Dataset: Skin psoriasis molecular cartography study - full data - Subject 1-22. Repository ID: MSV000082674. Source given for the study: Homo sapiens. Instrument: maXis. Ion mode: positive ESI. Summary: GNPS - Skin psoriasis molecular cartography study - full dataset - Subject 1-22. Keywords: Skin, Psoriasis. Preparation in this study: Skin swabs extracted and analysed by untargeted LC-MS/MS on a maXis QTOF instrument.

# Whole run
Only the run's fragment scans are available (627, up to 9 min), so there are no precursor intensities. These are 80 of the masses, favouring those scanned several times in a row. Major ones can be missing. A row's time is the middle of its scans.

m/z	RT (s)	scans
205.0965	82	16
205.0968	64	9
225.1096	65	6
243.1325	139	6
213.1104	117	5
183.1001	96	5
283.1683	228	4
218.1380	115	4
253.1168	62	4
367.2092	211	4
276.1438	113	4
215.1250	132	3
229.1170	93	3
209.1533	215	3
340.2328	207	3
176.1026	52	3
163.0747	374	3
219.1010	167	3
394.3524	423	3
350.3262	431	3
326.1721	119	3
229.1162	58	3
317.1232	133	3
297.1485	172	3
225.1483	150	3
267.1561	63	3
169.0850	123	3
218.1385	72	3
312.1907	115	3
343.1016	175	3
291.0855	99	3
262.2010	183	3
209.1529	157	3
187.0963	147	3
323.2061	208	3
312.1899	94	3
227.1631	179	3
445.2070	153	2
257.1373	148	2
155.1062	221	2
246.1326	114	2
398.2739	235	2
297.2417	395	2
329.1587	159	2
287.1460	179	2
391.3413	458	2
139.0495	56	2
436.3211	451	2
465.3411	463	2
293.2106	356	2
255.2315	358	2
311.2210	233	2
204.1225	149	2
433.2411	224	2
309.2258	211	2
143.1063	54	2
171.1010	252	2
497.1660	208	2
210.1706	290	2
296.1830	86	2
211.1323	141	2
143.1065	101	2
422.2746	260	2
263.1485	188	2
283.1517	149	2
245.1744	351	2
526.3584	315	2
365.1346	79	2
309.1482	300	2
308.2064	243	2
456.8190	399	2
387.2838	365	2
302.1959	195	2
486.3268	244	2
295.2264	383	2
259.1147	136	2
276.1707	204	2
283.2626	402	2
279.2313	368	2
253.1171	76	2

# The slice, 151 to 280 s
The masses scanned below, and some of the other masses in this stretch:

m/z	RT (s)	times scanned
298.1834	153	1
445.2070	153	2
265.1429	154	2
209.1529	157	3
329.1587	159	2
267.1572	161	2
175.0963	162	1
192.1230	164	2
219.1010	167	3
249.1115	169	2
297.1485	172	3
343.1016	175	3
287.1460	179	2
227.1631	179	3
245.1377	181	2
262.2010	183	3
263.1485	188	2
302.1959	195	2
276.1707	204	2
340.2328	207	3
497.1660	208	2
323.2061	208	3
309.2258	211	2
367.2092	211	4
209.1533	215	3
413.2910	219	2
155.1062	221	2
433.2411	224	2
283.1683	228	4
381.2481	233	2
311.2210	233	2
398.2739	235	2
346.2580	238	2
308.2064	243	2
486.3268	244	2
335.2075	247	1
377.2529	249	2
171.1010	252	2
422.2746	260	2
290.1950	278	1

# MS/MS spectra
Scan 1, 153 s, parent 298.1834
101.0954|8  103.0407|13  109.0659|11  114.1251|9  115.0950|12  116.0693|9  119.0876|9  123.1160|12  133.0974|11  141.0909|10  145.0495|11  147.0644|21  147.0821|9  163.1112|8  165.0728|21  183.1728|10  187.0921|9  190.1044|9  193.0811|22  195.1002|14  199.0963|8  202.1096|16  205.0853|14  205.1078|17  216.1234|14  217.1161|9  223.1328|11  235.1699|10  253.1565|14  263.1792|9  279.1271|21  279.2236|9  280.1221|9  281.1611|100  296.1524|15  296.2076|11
C12H28NO7+; most likely C12H24O7 as [M+NH4]+. No structure assigned. A better scan would help confirm this.
Peaks:
- 101.0954 = C6H13O+
- 123.1160 = C9H15+
- 141.0909 = C8H13O2+
- 145.0495 = C6H9O4+
- 147.0644 = C6H11O4+
- 163.1112 = C11H15O+
- 195.1002 = C11H15O3+
- 199.0963 = C10H15O4+
- 205.1078 = C9H17O5+
- 216.1234 = C10H18NO4+
- 281.1611 = C12H25O7+ (loss of NH3)

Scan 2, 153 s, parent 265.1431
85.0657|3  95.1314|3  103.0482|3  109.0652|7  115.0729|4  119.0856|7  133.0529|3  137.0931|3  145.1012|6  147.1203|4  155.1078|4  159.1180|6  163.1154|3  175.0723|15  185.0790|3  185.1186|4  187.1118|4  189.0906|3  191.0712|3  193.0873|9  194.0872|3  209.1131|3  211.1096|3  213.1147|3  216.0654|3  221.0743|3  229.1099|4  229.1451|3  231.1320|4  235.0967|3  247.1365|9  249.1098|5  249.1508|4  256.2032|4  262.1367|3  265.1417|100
C15H21O4+; most likely C15H20O4 as [M+H]+. No structure assigned.

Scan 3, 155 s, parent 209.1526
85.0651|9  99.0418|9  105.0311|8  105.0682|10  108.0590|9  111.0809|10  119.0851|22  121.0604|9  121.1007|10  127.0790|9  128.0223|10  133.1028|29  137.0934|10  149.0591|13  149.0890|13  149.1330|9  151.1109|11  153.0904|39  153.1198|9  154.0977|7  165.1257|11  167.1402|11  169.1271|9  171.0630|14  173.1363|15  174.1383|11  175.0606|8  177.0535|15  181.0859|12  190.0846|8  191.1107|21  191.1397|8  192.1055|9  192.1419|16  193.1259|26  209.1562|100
Losses from the precursor: C4H8 to 153.0904. Fragments with one fitting formula: 149.1330 C11H17+, 121.1007 C9H13+, 119.0851 C9H11+, 111.0809 C7H11O+. Formula: undetermined. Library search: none.

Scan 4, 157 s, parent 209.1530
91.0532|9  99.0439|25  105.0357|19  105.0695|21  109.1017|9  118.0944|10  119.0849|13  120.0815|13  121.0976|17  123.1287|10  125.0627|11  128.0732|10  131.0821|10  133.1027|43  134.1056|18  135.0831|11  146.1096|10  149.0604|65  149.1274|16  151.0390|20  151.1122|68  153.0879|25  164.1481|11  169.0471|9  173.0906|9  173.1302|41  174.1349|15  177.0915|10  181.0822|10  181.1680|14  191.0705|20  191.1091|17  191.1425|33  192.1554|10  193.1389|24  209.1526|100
Losses from the precursor: H2O to 191.1425. Fragments with one fitting formula: 151.1122 C10H15O+, 119.0849 C9H11+, 109.1017 C8H13+, 105.0695 C8H9+. Formula: undetermined. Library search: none.

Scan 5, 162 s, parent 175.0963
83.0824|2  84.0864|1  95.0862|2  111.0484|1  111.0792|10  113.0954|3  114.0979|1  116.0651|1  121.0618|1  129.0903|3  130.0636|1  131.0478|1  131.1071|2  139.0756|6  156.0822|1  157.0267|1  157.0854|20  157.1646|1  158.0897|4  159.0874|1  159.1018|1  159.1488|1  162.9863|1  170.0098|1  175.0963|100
[M+H]+ of C8H14O4; a weak lead is Suberic acid, O=C(O)CCCCCCC(=O)O or something close to it. Likely class: Fatty Acyls.
Peaks:
- 95.0862 = C7H11+ (loss of CH4O4)
- 111.0792 = C7H11O+ (loss of CH2O2 + H2O)
- 113.0954 = C7H13O+ (loss of CH2O3)
- 129.0903 = C7H13O2+ (loss of CH2O2)
- 131.1071 = C7H15O2+ (loss of CO2)
- 139.0756 = C8H11O2+ (loss of 2 H2O)
- 157.0854 = C8H13O3+ (loss of H2O)
- 175.0963 = C8H15O4+ (precursor)
Chance of each structure for C8H14O4 [M+H]+:
- Suberic acid, O=C(O)CCCCCCC(=O)O 38%
- something else 62%

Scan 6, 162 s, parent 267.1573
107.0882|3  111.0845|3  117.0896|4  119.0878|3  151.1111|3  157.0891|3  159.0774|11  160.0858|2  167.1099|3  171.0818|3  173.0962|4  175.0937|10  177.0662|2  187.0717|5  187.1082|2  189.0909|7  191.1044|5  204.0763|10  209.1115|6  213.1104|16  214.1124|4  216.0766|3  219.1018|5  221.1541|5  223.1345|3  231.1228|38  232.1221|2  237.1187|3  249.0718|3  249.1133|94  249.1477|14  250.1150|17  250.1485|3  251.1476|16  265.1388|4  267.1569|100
Ion formula probably C15H23O4+. A better scan would help confirm this. Much of the strong signal is not assigned to this ion.

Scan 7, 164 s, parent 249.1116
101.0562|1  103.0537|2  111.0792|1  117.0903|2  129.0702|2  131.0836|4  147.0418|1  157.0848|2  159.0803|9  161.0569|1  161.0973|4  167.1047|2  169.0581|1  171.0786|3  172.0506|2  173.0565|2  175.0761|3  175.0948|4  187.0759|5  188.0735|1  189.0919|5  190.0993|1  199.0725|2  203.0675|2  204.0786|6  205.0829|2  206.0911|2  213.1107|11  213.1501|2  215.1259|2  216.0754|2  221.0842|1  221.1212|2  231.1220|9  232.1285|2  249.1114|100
Ion formula C14H17O4+; adduct and structure open.

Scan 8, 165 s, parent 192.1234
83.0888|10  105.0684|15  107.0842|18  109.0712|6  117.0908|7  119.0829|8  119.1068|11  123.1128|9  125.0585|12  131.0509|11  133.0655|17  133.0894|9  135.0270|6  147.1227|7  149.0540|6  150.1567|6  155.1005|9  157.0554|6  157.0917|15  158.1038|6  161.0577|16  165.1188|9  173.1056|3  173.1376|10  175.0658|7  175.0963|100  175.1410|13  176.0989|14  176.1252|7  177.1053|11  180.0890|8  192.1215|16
Comes out with scan 5, and the two masses fit one molecule, C8H14O4, as [M+H]+ there and [M+NH4]+ here. So this ion is probably C8H18NO4+.

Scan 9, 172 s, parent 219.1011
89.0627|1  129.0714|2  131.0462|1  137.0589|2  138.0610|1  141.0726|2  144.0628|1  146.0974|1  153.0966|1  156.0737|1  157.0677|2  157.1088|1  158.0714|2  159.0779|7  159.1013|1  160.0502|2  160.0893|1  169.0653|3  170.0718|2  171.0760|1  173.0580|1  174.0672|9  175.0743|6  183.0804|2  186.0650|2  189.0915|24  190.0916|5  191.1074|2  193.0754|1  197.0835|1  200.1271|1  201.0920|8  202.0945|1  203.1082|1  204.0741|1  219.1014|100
C13H15O3+; most likely C13H14O3 as [M+H]+. No structure assigned.
Peaks:
- 137.0589 = C8H9O2+ (loss of C5H6O)
- 169.0653 = C12H9O+
- 174.0672 = C11H10O2+•
- 175.0743 = C11H11O2+ (loss of C2H4O)
- 183.0804 = C13H11O+ (loss of 2 H2O)
- 189.0915 = C12H13O2+ (loss of CH2O)
- 191.1074 = C12H15O2+ (loss of CO)
- 201.0920 = C13H13O2+ (loss of H2O)
- 219.1014 = C13H15O3+ (precursor)

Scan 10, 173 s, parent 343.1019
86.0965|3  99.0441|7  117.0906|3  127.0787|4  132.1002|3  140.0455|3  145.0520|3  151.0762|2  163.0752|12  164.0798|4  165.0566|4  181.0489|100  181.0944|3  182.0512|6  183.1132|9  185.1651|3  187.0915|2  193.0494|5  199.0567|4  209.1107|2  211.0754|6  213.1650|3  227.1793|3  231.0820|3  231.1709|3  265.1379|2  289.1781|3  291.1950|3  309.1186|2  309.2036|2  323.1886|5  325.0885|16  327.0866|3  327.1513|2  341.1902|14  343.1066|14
Ion formula probably C15H19O9+. A better scan would help confirm this.
Peaks:
- 99.0441 = C5H7O2+
- 163.0752 = C10H11O2+
- 181.0489 = C9H9O4+
- 193.0494 = C10H9O4+
- 211.0754 = C14H11O2+

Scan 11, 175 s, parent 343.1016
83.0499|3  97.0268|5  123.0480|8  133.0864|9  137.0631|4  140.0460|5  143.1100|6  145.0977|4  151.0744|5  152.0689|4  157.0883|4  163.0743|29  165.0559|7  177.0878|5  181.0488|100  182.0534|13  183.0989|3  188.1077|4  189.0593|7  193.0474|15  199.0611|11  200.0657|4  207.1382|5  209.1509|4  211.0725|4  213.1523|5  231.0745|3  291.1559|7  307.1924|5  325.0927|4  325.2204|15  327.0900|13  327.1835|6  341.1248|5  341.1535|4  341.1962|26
Ion formula probably C15H19O9+.
Peaks:
- 133.0864 = C6H13O3+
- 151.0744 = C9H11O2+
- 163.0743 = C10H11O2+
- 181.0488 = C9H9O4+
- 199.0611 = C9H11O5+
- 325.0927 = C15H17O8+ (loss of H2O)

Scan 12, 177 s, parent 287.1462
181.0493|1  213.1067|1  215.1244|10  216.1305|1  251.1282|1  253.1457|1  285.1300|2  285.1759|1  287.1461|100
Ion formula probably C12H24NaO6+. A better scan would help confirm this.
Peaks:
- 215.1244 = C9H20NaO4+ (loss of C3H4O2)
- 287.1461 = C12H24NaO6+ (precursor)

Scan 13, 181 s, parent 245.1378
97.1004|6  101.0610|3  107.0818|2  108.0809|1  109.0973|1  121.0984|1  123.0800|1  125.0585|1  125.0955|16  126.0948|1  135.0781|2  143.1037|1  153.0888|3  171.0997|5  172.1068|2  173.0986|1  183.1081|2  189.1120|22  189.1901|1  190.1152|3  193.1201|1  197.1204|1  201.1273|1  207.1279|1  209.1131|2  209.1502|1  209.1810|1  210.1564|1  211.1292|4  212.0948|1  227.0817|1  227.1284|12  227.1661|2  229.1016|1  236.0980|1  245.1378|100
Ion formula C12H21O5+; adduct and structure open. A better scan would help confirm this.
Peaks:
- 97.1004 = C7H13+
- 123.0800 = C8H11O+
- 125.0585 = C7H9O2+
- 125.0955 = C8H13O+
- 189.1120 = C9H17O4+ (loss of C3H4O)
- 227.1284 = C12H19O4+ (loss of H2O)
- 245.1378 = C12H21O5+ (precursor)

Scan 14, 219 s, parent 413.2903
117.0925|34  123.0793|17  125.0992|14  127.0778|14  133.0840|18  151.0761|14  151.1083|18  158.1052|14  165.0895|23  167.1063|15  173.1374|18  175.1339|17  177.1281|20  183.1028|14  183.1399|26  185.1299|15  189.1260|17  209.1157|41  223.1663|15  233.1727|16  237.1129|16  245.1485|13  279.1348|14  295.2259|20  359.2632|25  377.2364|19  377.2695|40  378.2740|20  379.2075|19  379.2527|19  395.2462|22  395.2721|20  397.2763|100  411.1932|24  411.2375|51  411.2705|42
Losses from the precursor: 2 H2O to 377.2695. Formula: undetermined. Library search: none.

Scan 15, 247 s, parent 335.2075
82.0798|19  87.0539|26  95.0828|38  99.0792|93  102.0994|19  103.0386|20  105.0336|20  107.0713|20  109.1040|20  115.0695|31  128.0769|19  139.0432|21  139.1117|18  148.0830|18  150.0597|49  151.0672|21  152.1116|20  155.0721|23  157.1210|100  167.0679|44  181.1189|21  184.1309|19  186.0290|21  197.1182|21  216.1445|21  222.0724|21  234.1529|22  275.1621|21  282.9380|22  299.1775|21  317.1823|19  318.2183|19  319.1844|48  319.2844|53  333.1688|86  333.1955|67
Ion formula probably C16H31O7+. A better scan would help confirm this.

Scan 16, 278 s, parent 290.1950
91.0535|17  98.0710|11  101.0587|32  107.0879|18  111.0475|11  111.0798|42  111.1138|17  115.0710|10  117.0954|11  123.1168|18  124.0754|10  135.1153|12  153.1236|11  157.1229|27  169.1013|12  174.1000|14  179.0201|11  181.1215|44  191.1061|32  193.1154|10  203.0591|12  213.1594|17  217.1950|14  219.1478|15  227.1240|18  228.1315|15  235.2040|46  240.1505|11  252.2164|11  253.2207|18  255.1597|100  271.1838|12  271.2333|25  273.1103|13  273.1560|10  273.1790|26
Ion formula probably C14H28NO5+. Another ion of the same compound would help confirm this. Much of the strong signal is not assigned to this ion.

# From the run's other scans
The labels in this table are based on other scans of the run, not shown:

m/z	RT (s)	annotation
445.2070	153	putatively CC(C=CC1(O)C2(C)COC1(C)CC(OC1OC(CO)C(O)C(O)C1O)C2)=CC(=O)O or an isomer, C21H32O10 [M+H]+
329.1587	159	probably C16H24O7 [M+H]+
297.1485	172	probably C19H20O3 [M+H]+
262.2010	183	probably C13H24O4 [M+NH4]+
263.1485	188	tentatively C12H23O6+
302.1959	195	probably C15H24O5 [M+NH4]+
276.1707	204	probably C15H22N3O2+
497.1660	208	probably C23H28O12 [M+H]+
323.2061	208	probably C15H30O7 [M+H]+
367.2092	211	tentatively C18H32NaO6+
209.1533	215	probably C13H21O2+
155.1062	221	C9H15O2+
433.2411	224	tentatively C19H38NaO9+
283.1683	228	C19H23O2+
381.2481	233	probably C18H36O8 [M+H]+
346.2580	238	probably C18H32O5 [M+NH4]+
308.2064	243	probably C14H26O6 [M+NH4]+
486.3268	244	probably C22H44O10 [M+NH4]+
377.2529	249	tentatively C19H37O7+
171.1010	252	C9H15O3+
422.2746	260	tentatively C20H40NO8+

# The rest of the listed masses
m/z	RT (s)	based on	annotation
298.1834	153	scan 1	probably C12H24O7 [M+NH4]+
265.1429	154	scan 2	probably C15H20O4 [M+H]+
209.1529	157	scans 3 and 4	unknown
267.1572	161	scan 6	tentatively C15H23O4+ (the spectrum may be mixed)
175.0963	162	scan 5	tentatively Suberic acid or an isomer, C8H14O4 [M+H]+
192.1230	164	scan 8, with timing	probably [M+NH4]+ of the molecule that gives 175.0963 (tentatively Suberic acid or an isomer)
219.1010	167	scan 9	probably C13H14O3 [M+H]+
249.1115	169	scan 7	probably C14H17O4+
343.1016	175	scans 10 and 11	tentatively C15H19O9+
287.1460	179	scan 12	tentatively C12H24NaO6+
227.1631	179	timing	probably [M+H-H2O]+ of the molecule that gives 262.2010 (C13H24O4)
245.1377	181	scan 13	probably C12H21O5+
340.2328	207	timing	probably [M+NH4]+ of the molecule that gives 323.2061 (C15H30O7)
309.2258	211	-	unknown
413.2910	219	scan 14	unknown
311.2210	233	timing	probably [M+H-H2O]+ of the molecule that gives 346.2580 (C18H32O5)
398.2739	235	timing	probably [M+NH4]+ of the molecule that gives 381.2481 (C18H36O8)
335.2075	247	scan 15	tentatively C16H31O7+
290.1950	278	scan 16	tentatively C14H28NO5+ (the spectrum may be mixed)

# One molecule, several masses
- At 162 s, 2 masses probably come from one molecule, tentatively Suberic acid or an isomer (C8H14O4): 175.0963 [M+H]+ and 192.1230 [M+NH4]+.
- At 183 s, 2 masses probably come from one molecule, C13H24O4: 262.2010 [M+NH4]+ and 227.1631 [M+H-H2O]+.
- At 208 s, 2 masses probably come from one molecule, C15H30O7: 323.2061 [M+H]+ and 340.2328 [M+NH4]+.
- At 233 s, 2 masses probably come from one molecule, C18H36O8: 381.2481 [M+H]+ and 398.2739 [M+NH4]+.
- At 238 s, 2 masses probably come from one molecule, C18H32O5: 346.2580 [M+NH4]+ and 311.2210 [M+H-H2O]+.